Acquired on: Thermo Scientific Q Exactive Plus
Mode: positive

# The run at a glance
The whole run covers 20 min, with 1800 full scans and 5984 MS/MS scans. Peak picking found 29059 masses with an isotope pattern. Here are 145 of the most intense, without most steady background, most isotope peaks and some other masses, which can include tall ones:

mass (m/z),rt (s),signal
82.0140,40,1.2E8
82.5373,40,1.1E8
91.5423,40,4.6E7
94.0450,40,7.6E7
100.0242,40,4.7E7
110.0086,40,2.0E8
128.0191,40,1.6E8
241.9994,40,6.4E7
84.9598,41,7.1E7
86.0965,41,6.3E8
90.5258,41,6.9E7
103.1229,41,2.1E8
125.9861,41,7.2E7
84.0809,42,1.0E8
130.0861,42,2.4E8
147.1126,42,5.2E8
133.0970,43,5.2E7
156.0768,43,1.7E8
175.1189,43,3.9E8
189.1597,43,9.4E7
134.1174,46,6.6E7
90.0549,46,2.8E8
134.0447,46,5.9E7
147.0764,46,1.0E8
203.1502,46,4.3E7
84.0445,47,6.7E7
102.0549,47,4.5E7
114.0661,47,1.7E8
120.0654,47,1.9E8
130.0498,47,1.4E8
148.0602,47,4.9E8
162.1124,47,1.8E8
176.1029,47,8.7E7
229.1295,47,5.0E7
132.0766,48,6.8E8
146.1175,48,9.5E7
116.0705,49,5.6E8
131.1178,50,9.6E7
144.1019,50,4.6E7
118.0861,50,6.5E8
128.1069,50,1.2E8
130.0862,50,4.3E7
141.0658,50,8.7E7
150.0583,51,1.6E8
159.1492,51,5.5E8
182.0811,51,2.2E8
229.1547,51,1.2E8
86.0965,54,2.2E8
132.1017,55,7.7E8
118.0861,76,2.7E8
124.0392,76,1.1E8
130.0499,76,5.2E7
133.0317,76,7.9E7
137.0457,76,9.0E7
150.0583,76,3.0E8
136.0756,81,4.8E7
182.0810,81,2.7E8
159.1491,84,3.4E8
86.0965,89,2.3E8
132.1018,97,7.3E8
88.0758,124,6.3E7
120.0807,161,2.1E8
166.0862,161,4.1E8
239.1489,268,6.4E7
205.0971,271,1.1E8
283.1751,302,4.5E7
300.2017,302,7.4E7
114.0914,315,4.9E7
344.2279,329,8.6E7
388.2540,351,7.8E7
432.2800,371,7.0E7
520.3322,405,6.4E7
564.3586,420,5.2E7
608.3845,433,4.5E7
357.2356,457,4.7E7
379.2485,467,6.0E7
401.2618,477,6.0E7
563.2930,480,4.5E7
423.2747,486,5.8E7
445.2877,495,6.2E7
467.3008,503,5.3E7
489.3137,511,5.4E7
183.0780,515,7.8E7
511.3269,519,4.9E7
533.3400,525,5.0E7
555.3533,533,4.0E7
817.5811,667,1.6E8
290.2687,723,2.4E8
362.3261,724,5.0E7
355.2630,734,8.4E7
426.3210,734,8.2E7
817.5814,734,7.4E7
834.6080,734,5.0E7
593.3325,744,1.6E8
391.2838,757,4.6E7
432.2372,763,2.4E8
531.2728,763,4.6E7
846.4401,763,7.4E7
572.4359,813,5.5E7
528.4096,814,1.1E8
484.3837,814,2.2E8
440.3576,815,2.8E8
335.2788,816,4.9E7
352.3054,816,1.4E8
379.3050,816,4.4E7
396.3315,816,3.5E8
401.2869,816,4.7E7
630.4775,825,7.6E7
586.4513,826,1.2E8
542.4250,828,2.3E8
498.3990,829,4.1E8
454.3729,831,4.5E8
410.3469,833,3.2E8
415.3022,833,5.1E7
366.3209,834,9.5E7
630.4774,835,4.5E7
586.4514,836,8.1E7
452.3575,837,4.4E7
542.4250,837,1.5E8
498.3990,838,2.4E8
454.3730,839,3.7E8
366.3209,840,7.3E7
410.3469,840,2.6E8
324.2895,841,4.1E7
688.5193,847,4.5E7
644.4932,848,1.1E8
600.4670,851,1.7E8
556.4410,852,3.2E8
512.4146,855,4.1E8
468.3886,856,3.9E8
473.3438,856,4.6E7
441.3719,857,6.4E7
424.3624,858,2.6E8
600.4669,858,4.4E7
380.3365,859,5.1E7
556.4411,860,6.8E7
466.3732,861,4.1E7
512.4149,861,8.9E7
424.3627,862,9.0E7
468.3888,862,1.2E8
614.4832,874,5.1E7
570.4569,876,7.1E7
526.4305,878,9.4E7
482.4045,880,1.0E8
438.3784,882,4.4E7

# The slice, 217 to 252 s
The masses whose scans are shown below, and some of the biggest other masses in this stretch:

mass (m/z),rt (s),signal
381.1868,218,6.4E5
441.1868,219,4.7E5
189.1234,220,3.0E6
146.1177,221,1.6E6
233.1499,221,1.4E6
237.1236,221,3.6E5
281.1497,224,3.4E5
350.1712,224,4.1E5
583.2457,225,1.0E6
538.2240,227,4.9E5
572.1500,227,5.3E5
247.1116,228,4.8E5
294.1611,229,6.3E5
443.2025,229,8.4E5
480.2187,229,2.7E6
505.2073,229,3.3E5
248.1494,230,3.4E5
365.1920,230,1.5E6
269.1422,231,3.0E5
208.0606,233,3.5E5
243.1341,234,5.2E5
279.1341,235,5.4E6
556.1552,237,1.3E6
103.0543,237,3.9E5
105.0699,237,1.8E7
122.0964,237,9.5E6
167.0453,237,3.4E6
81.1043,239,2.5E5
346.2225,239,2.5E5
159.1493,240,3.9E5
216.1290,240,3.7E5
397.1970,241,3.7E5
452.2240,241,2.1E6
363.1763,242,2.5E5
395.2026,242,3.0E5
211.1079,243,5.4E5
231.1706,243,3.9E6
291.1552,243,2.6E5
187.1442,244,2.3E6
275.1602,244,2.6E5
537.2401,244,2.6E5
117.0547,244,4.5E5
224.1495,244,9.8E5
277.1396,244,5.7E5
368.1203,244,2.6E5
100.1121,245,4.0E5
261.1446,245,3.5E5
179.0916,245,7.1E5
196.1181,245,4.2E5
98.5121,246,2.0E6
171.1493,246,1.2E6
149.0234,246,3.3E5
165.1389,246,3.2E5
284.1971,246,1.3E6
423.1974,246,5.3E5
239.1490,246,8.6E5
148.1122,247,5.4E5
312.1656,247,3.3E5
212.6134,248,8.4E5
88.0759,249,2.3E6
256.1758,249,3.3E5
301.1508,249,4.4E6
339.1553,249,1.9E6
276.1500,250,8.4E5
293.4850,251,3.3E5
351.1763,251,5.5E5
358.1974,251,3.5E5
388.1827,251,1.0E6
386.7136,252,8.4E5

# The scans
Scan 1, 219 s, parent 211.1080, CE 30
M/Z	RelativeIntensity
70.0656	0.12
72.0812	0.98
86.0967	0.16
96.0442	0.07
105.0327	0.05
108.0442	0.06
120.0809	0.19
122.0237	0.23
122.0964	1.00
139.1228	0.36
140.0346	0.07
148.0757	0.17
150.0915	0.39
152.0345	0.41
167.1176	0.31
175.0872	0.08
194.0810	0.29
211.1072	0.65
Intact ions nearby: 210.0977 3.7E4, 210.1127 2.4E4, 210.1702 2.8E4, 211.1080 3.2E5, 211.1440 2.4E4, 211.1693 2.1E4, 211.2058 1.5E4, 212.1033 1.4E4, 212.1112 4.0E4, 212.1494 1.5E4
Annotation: C10H15N2O3+; most likely C10H14N2O3 as [M+H]+. No structure assigned.
Fragment ions:
- 211.1072 C10H15N2O3+ precursor
- 194.0810 C10H12NO3+
- 175.0872 C10H11N2O+
- 167.1176 C9H15N2O+
- 152.0345 C7H6NO3+
- 150.0915 C9H12NO+
- 148.0757 C9H10NO+
- 140.0346 C6H6NO3+
- 139.1228 C8H15N2+
- 122.0964 C8H12N+
- 122.0237 C6H4NO2+
- 120.0809 C8H10N+
- 108.0442 C6H6NO+
- 105.0327 C7H5O+
- 96.0442 C5H6NO+
- 86.0967 C5H12N+
- 72.0812 C4H10N+
- 70.0656 C4H8N+
Candidates for C10H14N2O3 [M+H]+, with the chance of each:
- NCCCCn1c(C=O)ccc1C(=O)O (in silico) (0.12)
- none of these (0.88)

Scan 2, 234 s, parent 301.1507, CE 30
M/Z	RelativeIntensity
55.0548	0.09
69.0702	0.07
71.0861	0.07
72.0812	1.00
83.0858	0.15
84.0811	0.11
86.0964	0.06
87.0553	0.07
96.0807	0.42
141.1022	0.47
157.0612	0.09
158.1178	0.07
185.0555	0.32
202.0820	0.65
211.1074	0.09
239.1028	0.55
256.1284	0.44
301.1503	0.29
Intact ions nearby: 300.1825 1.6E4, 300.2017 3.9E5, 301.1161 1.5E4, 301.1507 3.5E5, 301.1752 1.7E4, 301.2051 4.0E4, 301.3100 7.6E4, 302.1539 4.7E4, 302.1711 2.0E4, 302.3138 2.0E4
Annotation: C12H21N4O5+; most likely C12H20N4O5 as [M+H]+. No structure assigned.
Fragment ions:
- 301.1503 C12H21N4O5+ precursor
- 256.1284 C11H18N3O4+
- 239.1028 C11H15N2O4+
- 211.1074 C10H15N2O3+
- 202.0820 C7H12N3O4+
- 185.0555 C7H9N2O4+
- 158.1178 C8H16NO2+
- 157.0612 C6H9N2O3+
- 141.1022 C7H13N2O+
- 96.0807 C6H10N+
- 87.0553 C3H7N2O+
- 86.0964 C5H12N+
- 84.0811 C5H10N+
- 83.0858 C6H11+
- 72.0812 C4H10N+
- 71.0861 C5H11+
- 69.0702 C5H9+
- 55.0548 C4H7+
Candidates for C12H20N4O5 [M+H]+, with the chance of each:
- C=C(NC(=O)C(N)C(C)C)C(=O)NC(CC(N)=O)C(=O)O (in silico) (0.11)
- C=C(NC(C(N)=O)C(C)C)C(=O)NC(CC(N)=O)C(=O)O (in silico) (0.03)
- none of these (0.86)

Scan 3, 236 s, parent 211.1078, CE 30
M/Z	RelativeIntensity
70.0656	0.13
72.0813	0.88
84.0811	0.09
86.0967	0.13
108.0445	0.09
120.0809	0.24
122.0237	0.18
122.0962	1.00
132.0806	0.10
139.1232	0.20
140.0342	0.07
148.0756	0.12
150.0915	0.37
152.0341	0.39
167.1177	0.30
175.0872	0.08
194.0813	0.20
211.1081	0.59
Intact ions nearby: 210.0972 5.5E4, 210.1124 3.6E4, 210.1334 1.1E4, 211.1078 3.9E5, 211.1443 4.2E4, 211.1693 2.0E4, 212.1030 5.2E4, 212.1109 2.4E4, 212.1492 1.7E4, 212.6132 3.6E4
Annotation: C10H15N2O3+; most likely C10H14N2O3 as [M+H]+. No structure assigned.
Fragment ions:
- 211.1081 C10H15N2O3+ precursor
- 194.0813 C10H12NO3+
- 175.0872 C10H11N2O+
- 167.1177 C9H15N2O+
- 152.0341 C7H6NO3+
- 150.0915 C9H12NO+
- 148.0756 C9H10NO+
- 140.0342 C6H6NO3+
- 139.1232 C8H15N2+
- 132.0806 C9H10N+
- 122.0962 C8H12N+
- 122.0237 C6H4NO2+
- 120.0809 C8H10N+
- 108.0445 C6H6NO+
- 86.0967 C5H12N+
- 84.0811 C5H10N+
- 72.0813 C4H10N+
- 70.0656 C4H8N+
Candidates for C10H14N2O3 [M+H]+, with the chance of each:
- NCCCCn1c(C=O)ccc1C(=O)O (in silico) (0.12)
- none of these (0.88)

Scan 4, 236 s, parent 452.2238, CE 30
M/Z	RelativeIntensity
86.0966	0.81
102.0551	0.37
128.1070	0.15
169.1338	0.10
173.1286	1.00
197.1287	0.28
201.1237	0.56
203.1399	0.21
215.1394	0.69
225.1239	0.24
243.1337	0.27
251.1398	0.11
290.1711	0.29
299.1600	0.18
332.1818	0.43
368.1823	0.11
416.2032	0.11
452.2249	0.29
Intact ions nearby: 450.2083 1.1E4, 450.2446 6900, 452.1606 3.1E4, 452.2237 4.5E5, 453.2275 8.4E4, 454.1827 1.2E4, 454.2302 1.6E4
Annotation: C18H34N3O10+; most likely C18H33N3O10 as [M+H]+. No structure assigned.
Fragment ions:
- 452.2249 C18H34N3O10+ precursor
- 416.2032 C18H30N3O8+
- 368.1823 C17H26N3O6+
- 332.1818 C14H26N3O6+
- 299.1600 C14H23N2O5+
- 290.1711 C12H24N3O5+
- 243.1337 C11H19N2O4+
- 225.1239 C11H17N2O3+
- 215.1394 C10H19N2O3+
- 203.1399 C9H19N2O3+
- 201.1237 C9H17N2O3+
- 197.1287 C10H17N2O2+
- 173.1286 C8H17N2O2+
- 169.1338 C9H17N2O+
- 128.1070 C7H14NO+
- 102.0551 C4H8NO2+
- 86.0966 C5H12N+

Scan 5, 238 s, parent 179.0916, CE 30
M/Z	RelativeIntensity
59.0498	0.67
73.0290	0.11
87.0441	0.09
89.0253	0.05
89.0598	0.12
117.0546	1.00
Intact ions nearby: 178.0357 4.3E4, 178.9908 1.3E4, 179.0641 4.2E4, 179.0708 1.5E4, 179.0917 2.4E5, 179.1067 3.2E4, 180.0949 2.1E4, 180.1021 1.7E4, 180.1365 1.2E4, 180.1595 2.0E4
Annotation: C7H15O5+; most likely C7H14O5 as [M+H]+. No structure assigned.
Fragment ions:
- 117.0546 C5H9O3+
- 89.0598 C4H9O2+
- 87.0441 C4H7O2+
- 73.0290 C3H5O2+
- 59.0498 C3H7O+
Candidates for C7H14O5 [M+H]+, with the chance of each:
- 2-(2-hydroxyethoxy)ethyl 2-methoxyacetate, COCC(=O)OCCOCCO (0.07)
- methyl 2-[2-(2-hydroxyethoxy)ethoxy]acetate, COC(=O)COCCOCCO (0.06)
- none of these (0.87)

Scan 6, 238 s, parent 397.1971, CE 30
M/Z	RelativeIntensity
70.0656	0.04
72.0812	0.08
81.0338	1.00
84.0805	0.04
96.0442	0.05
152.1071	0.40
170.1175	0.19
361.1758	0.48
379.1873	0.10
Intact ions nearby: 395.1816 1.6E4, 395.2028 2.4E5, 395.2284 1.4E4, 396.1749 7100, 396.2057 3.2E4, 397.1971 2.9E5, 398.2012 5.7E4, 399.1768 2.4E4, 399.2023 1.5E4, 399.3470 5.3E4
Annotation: Precursor loses H2O to 379.1873, 2 H2O to 361.1758. Ranked ion formulas (unconfirmed): C19H29N2O7+ 0.88. If right, neutral C19H28N2O7, [M+H]+. Under C19H29N2O7+: fragments: 379.1873 C19H27N2O6+, 361.1758 C19H25N2O5+, 170.1175 C9H16NO2+, 152.1071 C9H14NO+, 96.0442 C5H6NO+, 84.0805 C5H10N+, 81.0338 C5H5O+, 72.0812 C4H10N+, 70.0656 C4H8N+. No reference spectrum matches.

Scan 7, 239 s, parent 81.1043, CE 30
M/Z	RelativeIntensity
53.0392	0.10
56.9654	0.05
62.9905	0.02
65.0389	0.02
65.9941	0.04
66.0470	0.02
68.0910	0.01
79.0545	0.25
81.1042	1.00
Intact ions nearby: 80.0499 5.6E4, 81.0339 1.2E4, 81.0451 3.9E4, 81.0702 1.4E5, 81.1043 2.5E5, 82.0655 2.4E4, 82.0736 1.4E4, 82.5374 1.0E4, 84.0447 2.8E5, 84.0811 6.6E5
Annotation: No confident formula. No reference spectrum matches.

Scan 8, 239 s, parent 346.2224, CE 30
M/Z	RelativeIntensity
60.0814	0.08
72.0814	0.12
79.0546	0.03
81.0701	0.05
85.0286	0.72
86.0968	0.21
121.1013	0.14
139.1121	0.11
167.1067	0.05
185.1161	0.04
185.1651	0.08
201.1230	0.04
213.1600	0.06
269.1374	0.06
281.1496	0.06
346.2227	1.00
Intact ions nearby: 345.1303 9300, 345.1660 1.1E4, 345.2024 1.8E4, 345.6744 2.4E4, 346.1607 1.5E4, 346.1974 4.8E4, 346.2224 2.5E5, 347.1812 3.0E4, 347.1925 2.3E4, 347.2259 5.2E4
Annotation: [M+H]+ of CAR 10:1;O2, C17H31NO6 (rule-based lipid annotation). Only the carbons, unsaturation and extra oxygens of the chain are known.
Fragment ions:
- 346.2227 C17H32NO6+ precursor
- 269.1374 C14H21O5+
- 167.1067 C10H15O2+
- 139.1121 C9H15O+
- 121.1013 C9H13+
- 86.0968 C5H12N+
- 85.0286 C4H5O2+
- 81.0701 C6H9+
- 79.0546 C6H7+
- 72.0814 C4H10N+
- 60.0814 C3H10N+

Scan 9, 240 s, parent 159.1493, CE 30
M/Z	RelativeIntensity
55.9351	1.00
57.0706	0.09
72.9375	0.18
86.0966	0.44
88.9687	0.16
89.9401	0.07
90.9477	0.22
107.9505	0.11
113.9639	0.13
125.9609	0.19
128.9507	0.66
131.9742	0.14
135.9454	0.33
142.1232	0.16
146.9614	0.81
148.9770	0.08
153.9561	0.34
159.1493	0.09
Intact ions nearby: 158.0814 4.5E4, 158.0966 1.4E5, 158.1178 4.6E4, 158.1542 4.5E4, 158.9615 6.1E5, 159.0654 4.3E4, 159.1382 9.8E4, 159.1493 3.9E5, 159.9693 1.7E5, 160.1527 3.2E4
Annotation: Likely C3:0 Cadaverine, CCC(=O)NCCCCCN (C8H18N2O, [M+H]+). Some main peaks are unassigned, so the spectrum may be mixed. The spectrum may be mixed.

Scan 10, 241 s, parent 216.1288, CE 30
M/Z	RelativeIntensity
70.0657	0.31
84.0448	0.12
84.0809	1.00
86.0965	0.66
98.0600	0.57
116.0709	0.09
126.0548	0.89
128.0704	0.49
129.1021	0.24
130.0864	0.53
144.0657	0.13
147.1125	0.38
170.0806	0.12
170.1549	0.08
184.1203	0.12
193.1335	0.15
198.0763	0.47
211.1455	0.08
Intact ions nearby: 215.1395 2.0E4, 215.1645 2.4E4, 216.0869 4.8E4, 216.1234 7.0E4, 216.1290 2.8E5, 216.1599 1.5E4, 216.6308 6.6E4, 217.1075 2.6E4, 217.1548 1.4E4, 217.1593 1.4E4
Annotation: No confident formula. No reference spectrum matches.

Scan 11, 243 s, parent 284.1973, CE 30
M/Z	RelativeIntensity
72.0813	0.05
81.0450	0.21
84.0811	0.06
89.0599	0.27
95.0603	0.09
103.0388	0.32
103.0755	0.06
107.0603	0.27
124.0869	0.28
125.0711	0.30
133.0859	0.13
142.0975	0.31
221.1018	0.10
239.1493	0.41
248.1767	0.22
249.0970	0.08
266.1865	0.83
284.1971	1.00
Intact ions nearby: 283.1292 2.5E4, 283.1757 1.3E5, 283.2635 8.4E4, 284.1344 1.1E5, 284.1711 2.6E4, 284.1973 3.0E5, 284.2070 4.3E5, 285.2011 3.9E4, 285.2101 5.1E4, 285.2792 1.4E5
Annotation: Tentative composition C14H26N3O3+. The spectrum may be mixed.
Fragment ions:
- 284.1971 C14H26N3O3+ precursor
- 266.1865 C14H24N3O2+
- 248.1767 C14H22N3O+
- 142.0975 C6H12N3O+
- 125.0711 C6H9N2O+
- 124.0869 C6H10N3+
- 107.0603 C6H7N2+
- 103.0755 C5H11O2+
- 103.0388 C4H7O3+
- 95.0603 C5H7N2+
- 84.0811 C5H10N+
- 81.0450 C4H5N2+
- 72.0813 C4H10N+

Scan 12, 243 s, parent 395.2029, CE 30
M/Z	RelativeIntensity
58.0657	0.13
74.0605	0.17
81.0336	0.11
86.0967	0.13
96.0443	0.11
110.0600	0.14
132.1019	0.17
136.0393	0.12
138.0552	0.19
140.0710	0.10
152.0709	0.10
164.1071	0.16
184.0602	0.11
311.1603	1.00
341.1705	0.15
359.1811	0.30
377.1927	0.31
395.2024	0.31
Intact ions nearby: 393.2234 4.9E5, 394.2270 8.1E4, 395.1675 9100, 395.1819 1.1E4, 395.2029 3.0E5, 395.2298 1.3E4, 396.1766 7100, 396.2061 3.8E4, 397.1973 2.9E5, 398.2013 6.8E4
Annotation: C16H31N2O9+; most likely C16H30N2O9 as [M+H]+. No structure assigned. Class: Carboxylic acids and derivatives.
Fragment ions:
- 395.2024 C16H31N2O9+ precursor
- 377.1927 C16H29N2O8+
- 359.1811 C16H27N2O7+
- 341.1705 C16H25N2O6+
- 311.1603 C15H23N2O5+
- 184.0602 C8H10NO4+
- 164.1071 C10H14NO+
- 152.0709 C8H10NO2+
- 140.0710 C7H10NO2+
- 138.0552 C7H8NO2+
- 136.0393 C7H6NO2+
- 132.1019 C6H14NO2+
- 110.0600 C6H8NO+
- 96.0443 C5H6NO+
- 86.0967 C5H12N+
- 81.0336 C5H5O+
- 74.0605 C3H8NO+
- 58.0657 C3H8N+

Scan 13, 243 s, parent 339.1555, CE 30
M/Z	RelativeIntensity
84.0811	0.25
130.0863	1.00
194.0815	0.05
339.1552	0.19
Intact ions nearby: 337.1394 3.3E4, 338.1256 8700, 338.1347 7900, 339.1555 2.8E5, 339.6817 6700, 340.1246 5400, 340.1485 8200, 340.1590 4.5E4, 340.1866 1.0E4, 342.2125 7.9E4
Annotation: Ion formula C16H23N2O6+; adduct and structure open. Class: Carboxylic acids and derivatives.
Fragment ions:
- 339.1552 C16H23N2O6+ precursor
- 194.0815 C10H12NO3+
- 130.0863 C6H12NO2+
- 84.0811 C5H10N+

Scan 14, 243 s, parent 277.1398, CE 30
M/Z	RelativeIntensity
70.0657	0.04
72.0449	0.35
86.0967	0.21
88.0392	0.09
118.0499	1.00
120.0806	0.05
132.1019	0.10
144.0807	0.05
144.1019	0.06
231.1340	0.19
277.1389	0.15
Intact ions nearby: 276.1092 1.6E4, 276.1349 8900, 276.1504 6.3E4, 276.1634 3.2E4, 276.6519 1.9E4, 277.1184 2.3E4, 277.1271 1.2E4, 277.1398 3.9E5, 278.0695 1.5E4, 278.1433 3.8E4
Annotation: C11H21N2O6+; most likely C11H20N2O6 as [M+H]+. No structure assigned. Class: Carboxylic acids and derivatives.
Fragment ions:
- 277.1389 C11H21N2O6+ precursor
- 231.1340 C10H19N2O4+
- 144.1019 C7H14NO2+
- 144.0807 C10H10N+
- 132.1019 C6H14NO2+
- 120.0806 C8H10N+
- 118.0499 C4H8NO3+
- 88.0392 C3H6NO2+
- 86.0967 C5H12N+
- 72.0449 C3H6NO+
- 70.0657 C4H8N+

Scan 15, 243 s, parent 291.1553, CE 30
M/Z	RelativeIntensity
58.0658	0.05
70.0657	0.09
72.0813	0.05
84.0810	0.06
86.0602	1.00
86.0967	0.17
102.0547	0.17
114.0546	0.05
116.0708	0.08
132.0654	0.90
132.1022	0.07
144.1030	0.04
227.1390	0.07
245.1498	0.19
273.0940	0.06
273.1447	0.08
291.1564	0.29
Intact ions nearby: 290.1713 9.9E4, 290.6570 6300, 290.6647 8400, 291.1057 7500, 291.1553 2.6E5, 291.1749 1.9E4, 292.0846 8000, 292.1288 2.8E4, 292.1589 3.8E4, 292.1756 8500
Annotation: C12H23N2O6+; most likely C12H22N2O6 as [M+H]+. No structure assigned. Class: Carboxylic acids and derivatives.
Fragment ions:
- 291.1564 C12H23N2O6+ precursor
- 273.1447 C12H21N2O5+
- 245.1498 C11H21N2O4+
- 227.1390 C11H19N2O3+
- 132.1022 C6H14NO2+
- 132.0654 C5H10NO3+
- 116.0708 C5H10NO2+
- 114.0546 C5H8NO2+
- 102.0547 C4H8NO2+
- 86.0967 C5H12N+
- 86.0602 C4H8NO+
- 84.0810 C5H10N+
- 72.0813 C4H10N+
- 70.0657 C4H8N+
- 58.0658 C3H8N+
Candidates for C12H22N2O6 [M+H]+, with the chance of each:
- CCC(C)C(NC(=O)CNC(C(=O)O)C(C)O)C(=O)O (in silico) (0.07)
- CC(C)CC(NC(=O)CNC(C(=O)O)C(C)O)C(=O)O (in silico) (0.06)
- none of these (0.87)

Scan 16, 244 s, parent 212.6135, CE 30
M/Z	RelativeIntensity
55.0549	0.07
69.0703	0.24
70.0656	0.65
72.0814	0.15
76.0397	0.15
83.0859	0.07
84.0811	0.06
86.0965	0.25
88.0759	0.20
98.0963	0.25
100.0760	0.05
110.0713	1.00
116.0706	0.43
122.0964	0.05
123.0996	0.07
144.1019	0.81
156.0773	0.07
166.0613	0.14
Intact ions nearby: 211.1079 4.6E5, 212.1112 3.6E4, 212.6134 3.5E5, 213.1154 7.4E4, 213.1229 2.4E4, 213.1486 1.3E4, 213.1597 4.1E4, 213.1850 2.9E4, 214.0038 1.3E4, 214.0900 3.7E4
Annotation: No confident formula. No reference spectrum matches.

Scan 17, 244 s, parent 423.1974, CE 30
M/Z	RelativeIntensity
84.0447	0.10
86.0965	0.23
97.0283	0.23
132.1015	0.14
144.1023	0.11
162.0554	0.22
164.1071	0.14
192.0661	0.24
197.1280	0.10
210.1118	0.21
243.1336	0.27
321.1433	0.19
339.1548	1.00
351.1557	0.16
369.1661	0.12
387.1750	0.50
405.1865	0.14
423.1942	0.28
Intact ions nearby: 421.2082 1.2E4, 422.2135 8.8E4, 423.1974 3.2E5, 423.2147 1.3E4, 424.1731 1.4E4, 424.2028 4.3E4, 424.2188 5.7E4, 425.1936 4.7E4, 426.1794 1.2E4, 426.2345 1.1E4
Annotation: C17H31N2O10+; most likely C17H30N2O10 as [M+H]+. No structure assigned. Class: Carboxylic acids and derivatives.
Fragment ions:
- 423.1942 C17H31N2O10+ precursor
- 405.1865 C17H29N2O9+
- 387.1750 C17H27N2O8+
- 369.1661 C17H25N2O7+
- 351.1557 C17H23N2O6+
- 339.1548 C16H23N2O6+
- 321.1433 C16H21N2O5+
- 243.1336 C11H19N2O4+
- 210.1118 C11H16NO3+
- 197.1280 C10H17N2O2+
- 192.0661 C10H10NO3+
- 164.1071 C10H14NO+
- 162.0554 C9H8NO2+
- 144.1023 C7H14NO2+
- 132.1015 C6H14NO2+
- 97.0283 C5H5O2+
- 86.0965 C5H12N+
- 84.0447 C4H6NO+

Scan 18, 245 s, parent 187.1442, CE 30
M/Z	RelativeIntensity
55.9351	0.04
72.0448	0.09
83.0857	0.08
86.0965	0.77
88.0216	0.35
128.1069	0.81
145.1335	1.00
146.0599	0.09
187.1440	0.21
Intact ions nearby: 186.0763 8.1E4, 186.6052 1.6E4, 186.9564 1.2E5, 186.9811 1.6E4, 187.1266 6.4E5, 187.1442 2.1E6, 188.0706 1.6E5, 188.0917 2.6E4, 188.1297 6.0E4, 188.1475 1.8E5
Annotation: N-(5-acetamidopentyl)acetamide, C9H18N2O2, [M+H]+, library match (level 2). SMILES CC(=O)NCCCCCNC(C)=O. (Organic acids and derivatives / Carboxylic acids and derivatives).
Fragment ions:
- 187.1440 C9H19N2O2+ precursor
- 145.1335 C7H17N2O+
- 128.1069 C7H14NO+ (piece *CCCCCNC(C)=O)
- 86.0965 C5H12N+
- 72.0448 C3H6NO+

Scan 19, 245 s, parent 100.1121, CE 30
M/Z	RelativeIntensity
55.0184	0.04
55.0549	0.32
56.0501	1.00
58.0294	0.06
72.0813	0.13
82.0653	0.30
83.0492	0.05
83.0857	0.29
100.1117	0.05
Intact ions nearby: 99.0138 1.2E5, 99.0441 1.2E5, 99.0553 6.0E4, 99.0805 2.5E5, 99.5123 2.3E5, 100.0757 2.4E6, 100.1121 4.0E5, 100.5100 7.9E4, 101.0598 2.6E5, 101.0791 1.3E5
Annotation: C6H14N+; most likely C6H13N as [M+H]+. No structure assigned.
Fragment ions:
- 100.1117 C6H14N+ precursor
- 83.0857 C6H11+
- 72.0813 C4H10N+
- 56.0501 C3H6N+
- 55.0549 C4H7+
Candidates for C6H13N [M+H]+, with the chance of each:
- Cyclohexylamine, NC1CCCCC1 (0.20)
- 4-Methylpiperidine, CC1CCNCC1 (0.08)
- Hexamethyleneimine, C1CCCNCC1 (0.03)
- none of these (0.69)

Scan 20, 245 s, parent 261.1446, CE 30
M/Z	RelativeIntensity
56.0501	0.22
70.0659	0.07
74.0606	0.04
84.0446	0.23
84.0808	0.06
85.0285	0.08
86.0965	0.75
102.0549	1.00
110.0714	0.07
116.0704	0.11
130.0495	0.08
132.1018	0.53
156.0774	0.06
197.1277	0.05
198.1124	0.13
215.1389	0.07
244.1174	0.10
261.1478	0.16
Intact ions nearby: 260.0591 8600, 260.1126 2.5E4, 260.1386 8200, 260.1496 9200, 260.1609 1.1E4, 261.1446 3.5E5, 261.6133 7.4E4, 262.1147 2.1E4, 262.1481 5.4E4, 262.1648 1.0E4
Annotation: C11H21N2O5+; most likely C11H20N2O5 as [M+H]+. No structure assigned. Class: Carboxylic acids and derivatives.
Fragment ions:
- 244.1174 C11H18NO5+
- 215.1389 C10H19N2O3+
- 198.1124 C10H16NO3+
- 197.1277 C10H17N2O2+
- 132.1018 C6H14NO2+
- 130.0495 C5H8NO3+
- 116.0704 C5H10NO2+
- 102.0549 C4H8NO2+
- 86.0965 C5H12N+
- 85.0285 C4H5O2+
- 84.0808 C5H10N+
- 84.0446 C4H6NO+
- 74.0606 C3H8NO+
- 70.0659 C4H8N+
- 56.0501 C3H6N+

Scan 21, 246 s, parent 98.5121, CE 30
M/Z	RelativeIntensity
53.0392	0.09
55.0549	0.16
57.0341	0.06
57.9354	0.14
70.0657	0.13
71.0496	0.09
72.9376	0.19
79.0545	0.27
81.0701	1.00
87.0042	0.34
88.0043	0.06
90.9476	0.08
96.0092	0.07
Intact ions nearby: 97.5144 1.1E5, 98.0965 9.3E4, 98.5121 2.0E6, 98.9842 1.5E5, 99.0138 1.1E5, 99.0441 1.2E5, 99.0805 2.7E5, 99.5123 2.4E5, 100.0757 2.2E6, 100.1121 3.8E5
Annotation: No confident formula. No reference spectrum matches.

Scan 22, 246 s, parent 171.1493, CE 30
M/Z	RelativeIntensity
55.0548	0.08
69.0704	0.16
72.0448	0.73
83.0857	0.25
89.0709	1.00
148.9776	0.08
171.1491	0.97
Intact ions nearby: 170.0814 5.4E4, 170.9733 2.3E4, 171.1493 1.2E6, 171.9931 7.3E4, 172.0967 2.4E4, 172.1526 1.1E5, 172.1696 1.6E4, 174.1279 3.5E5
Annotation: C9H19N2O+; most likely C9H18N2O as [M+H]+. No structure assigned.
Fragment ions:
- 171.1491 C9H19N2O+ precursor
- 89.0709 C3H9N2O+
- 83.0857 C6H11+
- 72.0448 C3H6NO+
- 69.0704 C5H9+
- 55.0548 C4H7+
Candidates for C9H18N2O [M+H]+, with the chance of each:
- 3-Cyclohexyl-1,1-dimethylurea, CN(C)C(=O)NC1CCCCC1 (0.28)
- none of these (0.72)

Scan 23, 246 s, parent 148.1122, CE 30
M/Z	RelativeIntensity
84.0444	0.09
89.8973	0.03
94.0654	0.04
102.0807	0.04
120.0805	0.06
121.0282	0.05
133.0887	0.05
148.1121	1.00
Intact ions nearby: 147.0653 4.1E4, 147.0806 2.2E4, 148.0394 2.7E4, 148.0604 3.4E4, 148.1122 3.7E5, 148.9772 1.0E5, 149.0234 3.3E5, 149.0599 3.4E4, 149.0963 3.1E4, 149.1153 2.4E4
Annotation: Tentative composition C10H14N+. This scan alone may not settle the call.

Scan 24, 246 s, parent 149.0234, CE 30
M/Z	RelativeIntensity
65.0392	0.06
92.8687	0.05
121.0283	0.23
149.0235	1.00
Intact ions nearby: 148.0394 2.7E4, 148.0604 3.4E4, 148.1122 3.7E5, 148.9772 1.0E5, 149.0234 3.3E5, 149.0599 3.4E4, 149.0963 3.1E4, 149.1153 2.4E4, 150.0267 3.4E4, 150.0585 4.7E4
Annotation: Ion formula C8H5O3+; adduct and structure open.
Fragment ions:
- 149.0235 C8H5O3+ precursor
- 121.0283 C7H5O2+
- 65.0392 C5H5+

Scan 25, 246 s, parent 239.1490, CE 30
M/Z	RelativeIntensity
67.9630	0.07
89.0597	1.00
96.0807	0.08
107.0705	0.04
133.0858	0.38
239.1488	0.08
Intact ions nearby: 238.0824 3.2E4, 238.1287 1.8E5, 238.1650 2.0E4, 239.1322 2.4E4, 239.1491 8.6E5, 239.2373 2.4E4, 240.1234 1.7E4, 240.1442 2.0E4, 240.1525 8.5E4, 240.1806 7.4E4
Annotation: Likely pentaethylene glycol, OCCOCCOCCOCCOCCO (C10H22O6, [M+H]+). Class: Organooxygen compounds.
Fragment ions:
- 239.1488 C10H23O6+ precursor
- 107.0705 C4H11O3+ (piece *OCCOCCO)
- 89.0597 C4H9O2+ (piece *CCOCCO)
Candidates for C10H22O6 [M+H]+, with the chance of each:
- pentaethylene glycol, OCCOCCOCCOCCOCCO (0.88)
- none of these (0.12)

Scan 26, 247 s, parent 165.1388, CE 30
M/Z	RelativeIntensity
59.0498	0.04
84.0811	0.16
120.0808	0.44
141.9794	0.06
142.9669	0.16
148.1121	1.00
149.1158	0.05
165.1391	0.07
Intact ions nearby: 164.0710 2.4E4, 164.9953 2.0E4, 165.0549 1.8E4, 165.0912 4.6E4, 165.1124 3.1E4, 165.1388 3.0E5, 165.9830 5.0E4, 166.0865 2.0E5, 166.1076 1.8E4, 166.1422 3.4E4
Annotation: Ion formula C10H17N2+; adduct and structure open.
Fragment ions:
- 165.1391 C10H17N2+ precursor
- 148.1121 C10H14N+
- 120.0808 C8H10N+
- 84.0811 C5H10N+

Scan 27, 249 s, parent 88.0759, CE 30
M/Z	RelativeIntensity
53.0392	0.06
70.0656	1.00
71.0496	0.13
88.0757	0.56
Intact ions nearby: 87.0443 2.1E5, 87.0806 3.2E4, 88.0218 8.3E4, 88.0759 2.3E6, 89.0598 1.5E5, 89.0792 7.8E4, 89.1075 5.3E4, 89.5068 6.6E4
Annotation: C4H10NO+; most likely C4H9NO as [M+H]+. No structure assigned.
Fragment ions:
- 88.0757 C4H10NO+ precursor
- 71.0496 C4H7O+
- 70.0656 C4H8N+
- 53.0392 C4H5+
Candidates for C4H9NO [M+H]+, with the chance of each:
- 3-iminobutan-2-ol, CC(=N)C(C)O (0.13)
- 4-iminobutan-2-ol, CC(O)CC=N (0.08)
- 4-iminobutan-1-ol, N=CCCCO (0.05)
- none of these (0.74)

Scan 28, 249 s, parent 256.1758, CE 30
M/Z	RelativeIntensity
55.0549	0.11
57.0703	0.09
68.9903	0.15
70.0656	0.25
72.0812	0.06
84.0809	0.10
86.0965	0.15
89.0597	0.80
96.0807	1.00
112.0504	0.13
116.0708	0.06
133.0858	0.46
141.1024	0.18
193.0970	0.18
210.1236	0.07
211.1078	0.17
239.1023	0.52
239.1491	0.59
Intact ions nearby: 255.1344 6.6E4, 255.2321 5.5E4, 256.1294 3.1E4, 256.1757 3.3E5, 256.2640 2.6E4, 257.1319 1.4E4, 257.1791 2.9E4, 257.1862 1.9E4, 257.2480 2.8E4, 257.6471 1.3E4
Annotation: Ion formula C10H26NO6+; adduct and structure open. This ion alone may not settle the call.
Fragment ions:
- 239.1491 C10H23O6+
- 89.0597 C4H9O2+
- 57.0703 C4H9+
- 55.0549 C4H7+

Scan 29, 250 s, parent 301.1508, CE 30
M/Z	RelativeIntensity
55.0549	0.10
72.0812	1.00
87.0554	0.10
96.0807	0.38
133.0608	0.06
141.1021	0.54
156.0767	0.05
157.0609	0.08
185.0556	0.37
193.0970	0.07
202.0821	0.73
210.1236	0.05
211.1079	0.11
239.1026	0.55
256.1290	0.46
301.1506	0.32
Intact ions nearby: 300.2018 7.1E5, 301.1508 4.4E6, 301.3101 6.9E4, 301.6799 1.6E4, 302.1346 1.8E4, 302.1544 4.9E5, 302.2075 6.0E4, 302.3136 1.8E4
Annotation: C12H21N4O5+; most likely C12H20N4O5 as [M+H]+. No structure assigned.
Fragment ions:
- 301.1506 C12H21N4O5+ precursor
- 256.1290 C11H18N3O4+
- 239.1026 C11H15N2O4+
- 211.1079 C10H15N2O3+
- 210.1236 C10H16N3O2+
- 202.0821 C7H12N3O4+
- 193.0970 C10H13N2O2+
- 185.0556 C7H9N2O4+
- 157.0609 C6H9N2O3+
- 156.0767 C6H10N3O2+
- 141.1021 C7H13N2O+
- 133.0608 C4H9N2O3+
- 96.0807 C6H10N+
- 87.0554 C3H7N2O+
- 72.0812 C4H10N+
- 55.0549 C4H7+
Candidates for C12H20N4O5 [M+H]+, with the chance of each:
- C=C(NC(=O)C(N)C(C)C)C(=O)NC(CC(N)=O)C(=O)O (in silico) (0.11)
- C=C(NC(C(N)=O)C(C)C)C(=O)NC(CC(N)=O)C(=O)O (in silico) (0.03)
- none of these (0.86)

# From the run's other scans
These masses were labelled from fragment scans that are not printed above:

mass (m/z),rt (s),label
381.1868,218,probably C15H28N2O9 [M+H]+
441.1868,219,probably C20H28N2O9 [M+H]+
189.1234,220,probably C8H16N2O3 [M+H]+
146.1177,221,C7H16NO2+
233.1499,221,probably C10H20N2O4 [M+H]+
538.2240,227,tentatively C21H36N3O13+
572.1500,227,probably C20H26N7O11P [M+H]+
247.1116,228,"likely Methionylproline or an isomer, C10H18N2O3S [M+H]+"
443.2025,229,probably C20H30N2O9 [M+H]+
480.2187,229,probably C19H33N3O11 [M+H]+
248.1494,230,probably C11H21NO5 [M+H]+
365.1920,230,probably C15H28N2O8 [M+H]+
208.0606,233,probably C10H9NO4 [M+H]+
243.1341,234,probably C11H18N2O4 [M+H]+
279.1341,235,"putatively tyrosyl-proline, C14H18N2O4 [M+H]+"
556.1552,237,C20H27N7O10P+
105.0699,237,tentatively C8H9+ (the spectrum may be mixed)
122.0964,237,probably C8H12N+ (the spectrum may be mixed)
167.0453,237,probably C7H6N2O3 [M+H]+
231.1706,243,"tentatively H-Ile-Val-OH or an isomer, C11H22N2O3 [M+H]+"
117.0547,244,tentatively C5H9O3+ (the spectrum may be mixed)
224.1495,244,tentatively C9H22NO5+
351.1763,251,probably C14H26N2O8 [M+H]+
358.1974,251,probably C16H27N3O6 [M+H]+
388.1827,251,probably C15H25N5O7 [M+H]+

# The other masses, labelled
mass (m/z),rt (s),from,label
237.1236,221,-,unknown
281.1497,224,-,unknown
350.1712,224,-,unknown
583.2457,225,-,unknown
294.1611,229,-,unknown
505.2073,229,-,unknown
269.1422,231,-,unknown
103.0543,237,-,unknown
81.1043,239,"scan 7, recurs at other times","unknown (perhaps background, or a peak's tail)"
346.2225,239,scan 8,"CAR 10:1;O2, C17H31NO6 [M+H]+"
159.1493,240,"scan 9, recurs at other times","likely C3:0 Cadaverine, C8H18N2O [M+H]+ (the spectrum may be mixed) (perhaps background, or a peak's tail)"
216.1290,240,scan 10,unknown
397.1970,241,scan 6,unknown
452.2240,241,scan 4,probably C18H33N3O10 [M+H]+
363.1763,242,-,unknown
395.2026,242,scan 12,probably C16H30N2O9 [M+H]+
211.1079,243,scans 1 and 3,probably C10H14N2O3 [M+H]+
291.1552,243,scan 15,probably C12H22N2O6 [M+H]+
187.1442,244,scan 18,"putatively N-(5-acetamidopentyl)acetamide, C9H18N2O2 [M+H]+"
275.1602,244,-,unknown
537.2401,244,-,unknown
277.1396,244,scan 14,probably C11H20N2O6 [M+H]+
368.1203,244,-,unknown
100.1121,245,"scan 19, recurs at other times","probably C6H13N [M+H]+ (perhaps background, or a peak's tail)"
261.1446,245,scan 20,probably C11H20N2O5 [M+H]+
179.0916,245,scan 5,probably C7H14O5 [M+H]+
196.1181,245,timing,probably [M+NH4]+ of the molecule that gives 179.0916 (C7H14O5)
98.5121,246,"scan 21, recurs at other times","unknown (perhaps background, or a peak's tail)"
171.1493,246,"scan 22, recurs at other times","probably C9H18N2O [M+H]+ (perhaps background, or a peak's tail)"
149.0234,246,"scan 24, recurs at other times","C8H5O3+ (perhaps background, or a peak's tail)"
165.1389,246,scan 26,C10H17N2+
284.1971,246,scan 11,tentatively C14H26N3O3+ (the spectrum may be mixed)
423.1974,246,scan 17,probably C17H30N2O10 [M+H]+
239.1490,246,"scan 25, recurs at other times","likely pentaethylene glycol, C10H22O6 [M+H]+, usually a lab contaminant (perhaps background, or a peak's tail)"
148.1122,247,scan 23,tentatively C10H14N+
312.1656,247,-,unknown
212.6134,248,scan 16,unknown
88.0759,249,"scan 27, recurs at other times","probably C4H9NO [M+H]+ (perhaps background, or a peak's tail)"
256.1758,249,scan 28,probably C10H26NO6+
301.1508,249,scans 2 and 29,probably C12H20N4O5 [M+H]+
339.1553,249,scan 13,C16H23N2O6+
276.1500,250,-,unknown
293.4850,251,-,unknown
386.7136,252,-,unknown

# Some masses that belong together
- At 245 s, 2 masses probably come from one molecule, C7H14O5: 179.0916 [M+H]+ and 196.1181 [M+NH4]+.